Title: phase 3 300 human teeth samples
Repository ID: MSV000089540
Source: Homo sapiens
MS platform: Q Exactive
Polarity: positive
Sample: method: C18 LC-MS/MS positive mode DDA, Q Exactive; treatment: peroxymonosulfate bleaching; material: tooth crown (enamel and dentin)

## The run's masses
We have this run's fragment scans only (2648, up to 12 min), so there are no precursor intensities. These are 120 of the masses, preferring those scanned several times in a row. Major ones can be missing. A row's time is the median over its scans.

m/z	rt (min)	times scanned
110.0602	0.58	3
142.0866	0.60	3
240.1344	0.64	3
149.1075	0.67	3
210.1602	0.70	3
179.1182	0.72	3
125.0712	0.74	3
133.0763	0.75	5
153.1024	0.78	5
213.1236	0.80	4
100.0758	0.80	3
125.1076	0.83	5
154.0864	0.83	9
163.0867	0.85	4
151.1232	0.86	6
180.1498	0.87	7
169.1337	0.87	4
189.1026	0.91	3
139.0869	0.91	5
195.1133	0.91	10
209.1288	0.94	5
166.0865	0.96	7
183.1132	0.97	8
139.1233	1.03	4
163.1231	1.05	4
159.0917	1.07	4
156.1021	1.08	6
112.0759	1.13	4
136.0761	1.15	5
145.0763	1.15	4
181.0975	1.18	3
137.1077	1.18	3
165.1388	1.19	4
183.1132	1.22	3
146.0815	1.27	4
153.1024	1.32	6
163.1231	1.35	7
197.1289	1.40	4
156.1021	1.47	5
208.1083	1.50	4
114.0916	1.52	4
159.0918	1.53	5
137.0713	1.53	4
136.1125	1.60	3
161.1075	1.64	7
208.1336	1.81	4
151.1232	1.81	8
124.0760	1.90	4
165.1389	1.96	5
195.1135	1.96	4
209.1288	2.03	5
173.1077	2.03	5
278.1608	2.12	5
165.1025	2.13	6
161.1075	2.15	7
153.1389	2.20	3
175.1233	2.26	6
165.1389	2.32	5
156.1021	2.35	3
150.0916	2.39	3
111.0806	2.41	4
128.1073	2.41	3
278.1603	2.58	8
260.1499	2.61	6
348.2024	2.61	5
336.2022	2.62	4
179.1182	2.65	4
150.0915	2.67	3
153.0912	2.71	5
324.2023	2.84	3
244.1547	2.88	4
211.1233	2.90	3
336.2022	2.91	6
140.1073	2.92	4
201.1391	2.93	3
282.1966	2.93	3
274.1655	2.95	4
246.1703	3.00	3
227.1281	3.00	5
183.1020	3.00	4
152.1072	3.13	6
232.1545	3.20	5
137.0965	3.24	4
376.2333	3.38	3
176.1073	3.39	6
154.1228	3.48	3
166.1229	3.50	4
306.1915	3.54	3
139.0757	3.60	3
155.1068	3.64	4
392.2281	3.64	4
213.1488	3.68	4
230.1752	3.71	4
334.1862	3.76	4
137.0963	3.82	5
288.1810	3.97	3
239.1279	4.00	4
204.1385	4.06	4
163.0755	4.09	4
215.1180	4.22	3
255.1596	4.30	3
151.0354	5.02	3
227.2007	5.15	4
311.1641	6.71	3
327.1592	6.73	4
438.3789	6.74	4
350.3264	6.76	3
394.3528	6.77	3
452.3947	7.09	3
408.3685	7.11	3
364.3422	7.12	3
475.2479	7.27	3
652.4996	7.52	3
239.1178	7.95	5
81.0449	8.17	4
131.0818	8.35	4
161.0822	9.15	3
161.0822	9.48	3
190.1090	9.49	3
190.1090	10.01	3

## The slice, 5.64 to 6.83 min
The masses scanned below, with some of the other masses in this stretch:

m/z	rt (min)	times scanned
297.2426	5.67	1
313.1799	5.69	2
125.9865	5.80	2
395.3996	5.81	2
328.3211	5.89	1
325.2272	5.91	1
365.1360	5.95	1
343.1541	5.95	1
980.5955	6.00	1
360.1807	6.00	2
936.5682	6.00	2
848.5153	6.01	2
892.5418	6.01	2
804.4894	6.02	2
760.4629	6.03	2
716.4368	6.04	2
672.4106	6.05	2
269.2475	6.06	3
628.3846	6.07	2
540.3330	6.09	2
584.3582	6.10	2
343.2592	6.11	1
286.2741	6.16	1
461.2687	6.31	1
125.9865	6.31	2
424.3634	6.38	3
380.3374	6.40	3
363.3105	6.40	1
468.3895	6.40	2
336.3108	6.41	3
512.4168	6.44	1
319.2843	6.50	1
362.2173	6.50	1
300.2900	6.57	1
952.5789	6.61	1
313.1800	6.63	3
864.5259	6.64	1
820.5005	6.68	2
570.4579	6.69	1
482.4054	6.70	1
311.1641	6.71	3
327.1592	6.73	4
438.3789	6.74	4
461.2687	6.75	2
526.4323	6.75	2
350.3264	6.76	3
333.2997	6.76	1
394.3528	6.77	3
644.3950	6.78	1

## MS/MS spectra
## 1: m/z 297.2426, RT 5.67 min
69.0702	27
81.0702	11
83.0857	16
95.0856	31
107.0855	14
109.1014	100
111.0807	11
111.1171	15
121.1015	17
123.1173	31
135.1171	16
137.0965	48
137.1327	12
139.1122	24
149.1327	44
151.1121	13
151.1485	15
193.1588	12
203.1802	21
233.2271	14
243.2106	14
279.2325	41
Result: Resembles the [M+H]+ spectrum of FA 16:1 (m/z 255.2319); the precursor differs by +C2H2O. Ion C18H33O3+, neutral C18H32O3. The scaffold is a hypothesis.
Peaks:
  m/z 69.0702 C5H9+
  m/z 81.0702 C6H9+
  m/z 83.0857 C6H11+
  m/z 95.0856 C7H11+
  m/z 107.0855 C8H11+
  m/z 109.1014 C8H13+
  m/z 111.0807 C7H11O+
  m/z 111.1171 C8H15+
  m/z 121.1015 C9H13+
  m/z 123.1173 C9H15+
  m/z 135.1171 C10H15+
  m/z 137.0965 C9H13O+
  m/z 137.1327 C10H17+
  m/z 139.1122 C9H15O+
  m/z 149.1327 C11H17+
  m/z 151.1121 C10H15O+
  m/z 151.1485 C11H19+
  m/z 193.1588 C13H21O+
  m/z 279.2325 C18H31O2+

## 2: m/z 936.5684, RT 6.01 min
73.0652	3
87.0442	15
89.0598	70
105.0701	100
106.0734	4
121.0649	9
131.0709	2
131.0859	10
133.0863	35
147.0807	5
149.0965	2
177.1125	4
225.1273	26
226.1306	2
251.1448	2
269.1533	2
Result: Ion formula probably C50H82NO15+. (p = 0.53).
Peaks:
  m/z 87.0442 C4H7O2+
  m/z 89.0598 C4H9O2+
  m/z 105.0701 C8H9+
  m/z 121.0649 C8H9O+
  m/z 131.0859 C10H11+
  m/z 133.0863 C6H13O3+
  m/z 147.0807 C10H11O+
  m/z 225.1273 C16H17O+

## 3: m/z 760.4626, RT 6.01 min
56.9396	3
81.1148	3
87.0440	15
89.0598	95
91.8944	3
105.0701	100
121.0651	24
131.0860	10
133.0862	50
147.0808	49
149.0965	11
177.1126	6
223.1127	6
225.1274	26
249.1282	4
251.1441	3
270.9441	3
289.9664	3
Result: Fragments with one fitting formula: 149.0965 C10H13O+, 133.0862 C6H13O3+, 131.0860 C10H11+, 121.0651 C8H9O+, 105.0701 C8H9+, 89.0598 C4H9O2+, 87.0440 C4H7O2+. Often a marker: 133.0862 (polyethylene glycol unit), 89.0598 (polyethylene glycol unit); isomers are possible.

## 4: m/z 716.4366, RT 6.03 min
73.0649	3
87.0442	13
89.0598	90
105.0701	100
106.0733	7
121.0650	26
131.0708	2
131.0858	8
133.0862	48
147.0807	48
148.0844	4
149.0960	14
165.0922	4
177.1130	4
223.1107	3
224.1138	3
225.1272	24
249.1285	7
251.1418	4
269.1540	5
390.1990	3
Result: Ion formula probably C40H62NO10+. (p = 0.57).
Peaks:
  m/z 87.0442 C4H7O2+
  m/z 105.0701 C8H9+
  m/z 121.0650 C8H9O+
  m/z 131.0858 C10H11+
  m/z 147.0807 C10H11O+
  m/z 149.0960 C10H13O+
  m/z 225.1272 C16H17O+
  m/z 249.1285 C18H17O+
  m/z 269.1540 C18H21O2+

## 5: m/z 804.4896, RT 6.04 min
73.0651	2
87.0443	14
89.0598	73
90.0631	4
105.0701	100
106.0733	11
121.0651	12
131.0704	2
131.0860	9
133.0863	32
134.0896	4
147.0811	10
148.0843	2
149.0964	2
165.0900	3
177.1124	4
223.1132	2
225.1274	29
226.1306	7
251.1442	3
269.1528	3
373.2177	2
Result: C44H70NO12+; most likely C44H66O12 as [M+NH4]+. No structure assigned. (p = 0.72).
Peaks:
  m/z 87.0443 C4H7O2+
  m/z 105.0701 C8H9+
  m/z 121.0651 C8H9O+
  m/z 131.0860 C10H11+
  m/z 147.0811 C10H11O+
  m/z 225.1274 C16H17O+

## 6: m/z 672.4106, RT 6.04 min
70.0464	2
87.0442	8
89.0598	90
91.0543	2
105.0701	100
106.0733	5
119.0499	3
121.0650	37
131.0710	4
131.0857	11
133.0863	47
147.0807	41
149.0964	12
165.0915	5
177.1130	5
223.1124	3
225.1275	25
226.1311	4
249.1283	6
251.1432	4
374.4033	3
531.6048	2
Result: Ranked ion formulas (unconfirmed): C38H58NO9+ 0.61. If C38H58NO9+: peaks explained: 251.1432 C18H19O+, 249.1283 C18H17O+, 225.1275 C16H17O+, 165.0915 C10H13O2+, 149.0964 C10H13O+, 147.0807 C10H11O+, 131.0857 C10H11+, 121.0650 C8H9O+, 105.0701 C8H9+, 87.0442 C4H7O2+.

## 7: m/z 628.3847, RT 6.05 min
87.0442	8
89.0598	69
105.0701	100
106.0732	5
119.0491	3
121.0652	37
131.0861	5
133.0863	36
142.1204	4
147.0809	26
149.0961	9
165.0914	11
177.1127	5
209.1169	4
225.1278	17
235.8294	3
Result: Ion formula probably C36H54NO8+. A better scan would help confirm this. (p = 0.76).
Peaks:
  m/z 87.0442 C4H7O2+
  m/z 105.0701 C8H9+
  m/z 121.0652 C8H9O+
  m/z 131.0861 C10H11+
  m/z 147.0809 C10H11O+
  m/z 149.0961 C10H13O+
  m/z 165.0914 C10H13O2+
  m/z 225.1278 C16H17O+

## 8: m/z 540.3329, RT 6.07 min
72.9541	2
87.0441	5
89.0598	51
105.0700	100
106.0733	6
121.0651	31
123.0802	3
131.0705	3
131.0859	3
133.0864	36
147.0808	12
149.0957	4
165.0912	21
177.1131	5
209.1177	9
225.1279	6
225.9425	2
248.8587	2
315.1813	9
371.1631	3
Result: Fragments with one fitting formula: 133.0864 C6H13O3+, 121.0651 C8H9O+, 105.0700 C8H9+, 89.0598 C4H9O2+, 87.0441 C4H7O2+. Often a marker: 133.0864 (polyethylene glycol unit), 89.0598 (polyethylene glycol unit); isomers are possible.

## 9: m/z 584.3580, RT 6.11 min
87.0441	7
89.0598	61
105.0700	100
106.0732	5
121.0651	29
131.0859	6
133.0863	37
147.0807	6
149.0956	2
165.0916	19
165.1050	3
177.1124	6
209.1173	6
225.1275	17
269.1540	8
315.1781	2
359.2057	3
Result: Ranked ion formulas (unconfirmed): C34H50NO7+ 0.59. If C34H50NO7+: fragment formulas: 269.1540 C18H21O2+, 225.1275 C16H17O+, 209.1173 C12H17O3+, 165.0916 C10H13O2+, 147.0807 C10H11O+, 131.0859 C10H11+, 121.0651 C8H9O+, 105.0700 C8H9+, 87.0441 C4H7O2+.

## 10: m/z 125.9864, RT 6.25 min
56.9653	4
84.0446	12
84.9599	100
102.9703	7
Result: Likely calcium adduct ion: CaC3H4NO2+. (p = 0.65)

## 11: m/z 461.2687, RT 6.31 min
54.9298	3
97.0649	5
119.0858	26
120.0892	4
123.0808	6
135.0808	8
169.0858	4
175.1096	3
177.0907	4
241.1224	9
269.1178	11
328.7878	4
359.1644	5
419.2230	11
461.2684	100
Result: Precursor loses C3H6 to 419.2230. Ranked ion formulas (unconfirmed): C30H37O4+ 0.77; C22H41N2O6S+ 0.22. If right, neutral C30H36O4, [M+H]+. If C30H37O4+: assigned product ions: 419.2230 C27H31O4+, 359.1644 C24H23O3+, 269.1178 C17H17O3+, 241.1224 C16H17O2+, 177.0907 C11H13O2+, 169.0858 C9H13O3+, 135.0808 C9H11O+, 119.0858 C9H11+, 97.0649 C6H9O+.

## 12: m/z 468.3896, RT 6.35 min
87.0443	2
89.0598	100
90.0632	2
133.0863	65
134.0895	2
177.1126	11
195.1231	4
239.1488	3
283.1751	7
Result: C24H54NO7+; most likely C24H50O7 as [M+NH4]+. No structure assigned. (p = 0.89). Likely class: Organooxygen compounds.
Peaks:
  m/z 283.1751 C12H27O7+
Chance of each structure for C24H50O7 [M+NH4]+:
  Hexaethylene glycol monododecyl ether, CCCCCCCCCCCCOCCOCCOCCOCCOCCOCCO: 0.15
  CCCCCCCCCCC(C)OCCOCCOCCOCCOCCOCCO (in silico): 0.05
  CCCCCCCC(CCCC)OCCOCCOCCOCCOCCOCCO: 0.04
  not listed: 0.76

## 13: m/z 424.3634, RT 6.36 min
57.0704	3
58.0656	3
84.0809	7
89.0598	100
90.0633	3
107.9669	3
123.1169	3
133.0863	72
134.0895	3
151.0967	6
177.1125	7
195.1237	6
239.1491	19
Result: Likely Laureth-5, CCCCCCCCCCCCOCCOCCOCCOCCOCCO or a close isomer (C22H46O6, [M+NH4]+). (p = 0.77). Likely class: Organooxygen compounds.
Peaks:
  m/z 151.0967 C6H15O4+
  m/z 195.1237 C8H19O5+
  m/z 239.1491 C10H23O6+
Chance of each structure for C22H46O6 [M+NH4]+:
  Laureth-5, CCCCCCCCCCCCOCCOCCOCCOCCOCCO: 0.48
  CCCCCCCCCCC(C)OCCOCCOCCOCCOCCO: 0.17
  CCCCCCCCCC(CC)OCCOCCOCCOCCOCCO: 0.09
  CCCCCCCC(CCCC)OCCOCCOCCOCCOCCO: 0.04
  not listed: 0.22

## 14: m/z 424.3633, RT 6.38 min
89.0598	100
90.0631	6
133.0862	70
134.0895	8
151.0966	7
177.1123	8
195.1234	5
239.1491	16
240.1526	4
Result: Likely Laureth-5, CCCCCCCCCCCCOCCOCCOCCOCCOCCO or a close isomer (C22H46O6, [M+NH4]+). (p = 0.78). Likely class: Organooxygen compounds.
Peaks:
  m/z 151.0966 C6H15O4+
  m/z 195.1234 C8H19O5+
  m/z 239.1491 C10H23O6+
Chance of each structure for C22H46O6 [M+NH4]+:
  Laureth-5, CCCCCCCCCCCCOCCOCCOCCOCCOCCO: 0.49
  CCCCCCCCCCC(C)OCCOCCOCCOCCOCCO: 0.17
  CCCCCCCCCC(CC)OCCOCCOCCOCCOCCO: 0.09
  CCCCCCCC(CCCC)OCCOCCOCCOCCOCCO: 0.04
  not listed: 0.21

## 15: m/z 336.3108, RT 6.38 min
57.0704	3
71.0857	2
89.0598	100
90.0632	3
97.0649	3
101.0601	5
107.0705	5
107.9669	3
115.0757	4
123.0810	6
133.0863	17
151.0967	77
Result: Likely Triethylene Glycol Monododecyl Ether, CCCCCCCCCCCCOCCOCCOCCO or a close isomer (C18H38O4, [M+NH4]+). (p = 0.77). Likely class: Organooxygen compounds.
Peaks:
  m/z 101.0601 C5H9O2+
  m/z 107.0705 C4H11O3+
  m/z 151.0967 C6H15O4+

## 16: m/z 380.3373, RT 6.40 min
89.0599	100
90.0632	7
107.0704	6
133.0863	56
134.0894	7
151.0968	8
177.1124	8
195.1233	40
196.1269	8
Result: Tentatively 3,6,9,12-Tetraoxatetracosan-1-ol, CCCCCCCCCCCCOCCOCCOCCOCCO or a related isomer (C20H42O5, [M+NH4]+). (p = 0.69). Likely class: Organooxygen compounds.
Peaks:
  m/z 107.0704 C4H11O3+
  m/z 151.0968 C6H15O4+
  m/z 195.1233 C8H19O5+

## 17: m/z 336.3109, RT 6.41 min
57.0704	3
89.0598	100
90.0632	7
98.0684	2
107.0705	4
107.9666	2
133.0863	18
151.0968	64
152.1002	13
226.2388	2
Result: Likely Triethylene Glycol Monododecyl Ether, CCCCCCCCCCCCOCCOCCOCCO or a close isomer (C18H38O4, [M+NH4]+). (p = 0.77). Likely class: Organooxygen compounds.
Peaks:
  m/z 151.0968 C6H15O4+

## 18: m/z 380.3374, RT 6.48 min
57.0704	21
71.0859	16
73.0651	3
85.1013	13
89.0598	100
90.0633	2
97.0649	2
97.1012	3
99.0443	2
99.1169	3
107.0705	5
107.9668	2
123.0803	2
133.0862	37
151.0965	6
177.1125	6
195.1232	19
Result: Likely 3,6,9,12-Tetraoxatetracosan-1-ol, CCCCCCCCCCCCOCCOCCOCCOCCO or a close isomer (C20H42O5, [M+NH4]+). (p = 0.81). Likely class: Organooxygen compounds.
Peaks:
  m/z 57.0704 C4H9+
  m/z 71.0859 C5H11+
  m/z 85.1013 C6H13+
  m/z 107.0705 C4H11O3+
  m/z 151.0965 C6H15O4+
  m/z 195.1232 C8H19O5+

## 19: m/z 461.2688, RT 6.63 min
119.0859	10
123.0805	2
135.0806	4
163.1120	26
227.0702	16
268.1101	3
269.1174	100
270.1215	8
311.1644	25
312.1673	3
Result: C30H37O4+; most likely C30H36O4 as [M+H]+. No structure assigned. (p = 0.85).
Peaks:
  m/z 119.0859 C9H11+
  m/z 163.1120 C11H15O+
  m/z 227.0702 C14H11O3+
  m/z 269.1174 C17H17O3+
  m/z 311.1644 C20H23O3+

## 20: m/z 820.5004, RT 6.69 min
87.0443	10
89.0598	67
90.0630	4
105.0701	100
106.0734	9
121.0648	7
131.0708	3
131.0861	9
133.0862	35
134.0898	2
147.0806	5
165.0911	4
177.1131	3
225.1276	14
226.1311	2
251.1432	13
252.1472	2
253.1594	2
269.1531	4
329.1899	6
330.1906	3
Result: Fragments with one fitting formula: 133.0862 C6H13O3+, 131.0861 C10H11+, 121.0648 C8H9O+, 105.0701 C8H9+, 89.0598 C4H9O2+, 87.0443 C4H7O2+. Often a marker: 133.0862 (polyethylene glycol unit), 89.0598 (polyethylene glycol unit); isomers are possible.

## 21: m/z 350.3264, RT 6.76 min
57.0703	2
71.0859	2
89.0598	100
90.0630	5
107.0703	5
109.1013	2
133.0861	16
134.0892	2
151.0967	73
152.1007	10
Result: Tentatively 2-[2-(2-tridecoxyethoxy)ethoxy]ethanol, CCCCCCCCCCCCCOCCOCCOCCO or a related isomer (C19H40O4, [M+NH4]+). (p = 0.50). Likely class: Organooxygen compounds.
Peaks:
  m/z 107.0703 C4H11O3+
  m/z 151.0967 C6H15O4+

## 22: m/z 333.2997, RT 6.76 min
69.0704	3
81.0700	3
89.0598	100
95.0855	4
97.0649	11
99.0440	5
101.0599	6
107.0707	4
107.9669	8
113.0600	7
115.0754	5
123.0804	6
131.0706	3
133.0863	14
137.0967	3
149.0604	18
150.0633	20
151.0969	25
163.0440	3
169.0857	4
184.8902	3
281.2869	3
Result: Comes out with scan 21, and together they fit one molecule, C19H40O4, as [M+NH4]+ there and [M+H]+ here. Tentatively 2-[2-(2-tridecoxyethoxy)ethoxy]ethanol, CCCCCCCCCCCCCOCCOCCOCCO or a related isomer (C19H40O4, [M+H]+). (p = 0.66). Likely class: Organooxygen compounds.
Peaks:
  m/z 97.0649 C6H9O+
  m/z 99.0440 C5H7O2+
  m/z 101.0599 C5H9O2+
  m/z 107.0707 C4H11O3+
  m/z 113.0600 C6H9O2+
  m/z 115.0754 C6H11O2+
  m/z 151.0969 C6H15O4+

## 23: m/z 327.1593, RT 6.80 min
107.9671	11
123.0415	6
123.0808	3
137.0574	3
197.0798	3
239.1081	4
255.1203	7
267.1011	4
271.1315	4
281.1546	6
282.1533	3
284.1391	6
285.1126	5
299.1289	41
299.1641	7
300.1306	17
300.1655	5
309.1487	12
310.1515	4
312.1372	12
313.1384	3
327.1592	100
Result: C20H23O4+; most likely C20H22O4 as [M+H]+. No structure assigned. (p = 0.85).
Peaks:
  m/z 239.1081 C16H15O2+
  m/z 281.1546 C19H21O2+
  m/z 285.1126 C17H17O4+
  m/z 299.1289 C18H19O4+
  m/z 299.1641 C19H23O3+
  m/z 309.1487 C20H21O3+
  m/z 312.1372 C19H20O4+•
  m/z 327.1592 precursor

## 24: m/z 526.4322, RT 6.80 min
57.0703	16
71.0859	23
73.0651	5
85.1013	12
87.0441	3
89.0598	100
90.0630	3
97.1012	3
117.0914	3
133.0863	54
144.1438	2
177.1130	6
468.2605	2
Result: Tentatively CCCCCCCCCCCCCOCCOCCOCCOCCOCCOCCOCCO or a related isomer (C27H56O8, [M+NH4]+). (p = 0.69). Likely class: Organooxygen compounds.
Peaks:
  m/z 57.0703 C4H9+
  m/z 71.0859 C5H11+
  m/z 73.0651 C4H9O+
  m/z 85.1013 C6H13+

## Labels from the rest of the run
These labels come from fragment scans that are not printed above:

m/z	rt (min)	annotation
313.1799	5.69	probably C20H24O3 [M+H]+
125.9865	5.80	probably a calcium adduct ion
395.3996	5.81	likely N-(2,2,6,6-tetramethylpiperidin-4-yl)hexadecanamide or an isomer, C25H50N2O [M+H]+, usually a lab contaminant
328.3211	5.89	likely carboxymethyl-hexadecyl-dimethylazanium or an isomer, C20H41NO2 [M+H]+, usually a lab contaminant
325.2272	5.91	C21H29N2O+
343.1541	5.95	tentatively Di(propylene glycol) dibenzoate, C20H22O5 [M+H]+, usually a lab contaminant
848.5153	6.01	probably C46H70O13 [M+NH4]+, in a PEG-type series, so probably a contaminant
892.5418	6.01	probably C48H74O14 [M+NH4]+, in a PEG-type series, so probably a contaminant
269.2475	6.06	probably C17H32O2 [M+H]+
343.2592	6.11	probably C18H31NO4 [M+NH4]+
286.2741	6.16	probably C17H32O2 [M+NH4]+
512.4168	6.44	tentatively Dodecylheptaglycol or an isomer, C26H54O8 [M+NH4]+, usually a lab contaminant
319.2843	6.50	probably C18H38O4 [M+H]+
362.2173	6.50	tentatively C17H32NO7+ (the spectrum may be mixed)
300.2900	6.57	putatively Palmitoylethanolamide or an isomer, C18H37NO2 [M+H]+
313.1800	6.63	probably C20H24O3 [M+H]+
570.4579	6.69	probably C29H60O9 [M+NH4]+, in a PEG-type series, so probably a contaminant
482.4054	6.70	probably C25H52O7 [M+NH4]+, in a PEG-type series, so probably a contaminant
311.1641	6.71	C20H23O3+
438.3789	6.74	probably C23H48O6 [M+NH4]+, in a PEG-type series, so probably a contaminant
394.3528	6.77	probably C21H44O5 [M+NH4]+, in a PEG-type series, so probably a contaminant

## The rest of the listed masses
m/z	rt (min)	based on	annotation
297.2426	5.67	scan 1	probably C18H32O3 [M+H]+
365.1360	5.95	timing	probably [M+Na]+ of the molecule that gives 343.1541 (tentatively Di(propylene glycol) dibenzoate), usually a lab contaminant
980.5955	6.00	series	likely an ethoxylated polymer, one of a series 44.026 Da apart in neutral mass
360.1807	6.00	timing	probably [M+NH4]+ of the molecule that gives 343.1541 (tentatively Di(propylene glycol) dibenzoate), usually a lab contaminant
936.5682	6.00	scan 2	tentatively C50H82NO15+, in a PEG-type series, so probably a contaminant
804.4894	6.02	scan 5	probably C44H66O12 [M+NH4]+, in a PEG-type series, so probably a contaminant
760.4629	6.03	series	likely an ethoxylated polymer, one of a series 44.026 Da apart in neutral mass
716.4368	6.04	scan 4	tentatively C40H62NO10+, in a PEG-type series, so probably a contaminant
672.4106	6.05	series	likely an ethoxylated polymer, one of a series 44.026 Da apart in neutral mass
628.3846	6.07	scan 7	tentatively C36H54NO8+, in a PEG-type series, so probably a contaminant
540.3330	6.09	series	likely an ethoxylated polymer, one of a series 44.026 Da apart in neutral mass
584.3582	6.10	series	likely an ethoxylated polymer, one of a series 44.026 Da apart in neutral mass
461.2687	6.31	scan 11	unknown
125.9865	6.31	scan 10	probably a calcium adduct ion
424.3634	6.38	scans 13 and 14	likely Laureth-5 or an isomer, C22H46O6 [M+NH4]+, usually a lab contaminant
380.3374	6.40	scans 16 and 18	likely 3,6,9,12-Tetraoxatetracosan-1-ol or an isomer, C20H42O5 [M+NH4]+, usually a lab contaminant
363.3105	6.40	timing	probably [M+H]+ of the molecule that gives 380.3374 (likely 3,6,9,12-Tetraoxatetracosan-1-ol or an isomer), usually a lab contaminant
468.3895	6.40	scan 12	probably C24H50O7 [M+NH4]+, in a PEG-type series, so probably a contaminant
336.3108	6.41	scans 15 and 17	likely Triethylene Glycol Monododecyl Ether or an isomer, C18H38O4 [M+NH4]+, usually a lab contaminant
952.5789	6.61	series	likely an ethoxylated polymer, one of a series 44.026 Da apart in neutral mass
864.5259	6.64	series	likely an ethoxylated polymer, one of a series 44.026 Da apart in neutral mass
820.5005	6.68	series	likely an ethoxylated polymer, one of a series 44.026 Da apart in neutral mass
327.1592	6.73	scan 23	probably C20H22O4 [M+H]+
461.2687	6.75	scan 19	probably C30H36O4 [M+H]+
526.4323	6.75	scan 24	tentatively CCCCCCCCCCCCCOCCOCCOCCOCCOCCOCCOCCO or an isomer, C27H56O8 [M+NH4]+, usually a lab contaminant
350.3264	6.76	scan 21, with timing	probably [M+NH4]+ of the molecule that gives 333.2997 (tentatively 2-[2-(2-tridecoxyethoxy)ethoxy]ethanol or an isomer), usually a lab contaminant
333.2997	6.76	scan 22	tentatively 2-[2-(2-tridecoxyethoxy)ethoxy]ethanol or an isomer, C19H40O4 [M+H]+, usually a lab contaminant
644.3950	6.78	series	likely an ethoxylated polymer, one of a series 44.026 Da apart in neutral mass

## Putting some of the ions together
- At 5.95 min, 3 masses probably come from one molecule, tentatively Di(propylene glycol) dibenzoate (C20H22O5), usually a lab contaminant: 343.1541 [M+H]+, 365.1360 [M+Na]+ and 360.1807 [M+NH4]+.
- At 6.40 min, 2 masses probably come from one molecule, likely 3,6,9,12-Tetraoxatetracosan-1-ol or an isomer (C20H42O5), usually a lab contaminant: 380.3374 [M+NH4]+ and 363.3105 [M+H]+.
- At 6.76 min, 2 masses probably come from one molecule, tentatively 2-[2-(2-tridecoxyethoxy)ethoxy]ethanol or an isomer (C19H40O4), usually a lab contaminant: 333.2997 [M+H]+ and 350.3264 [M+NH4]+.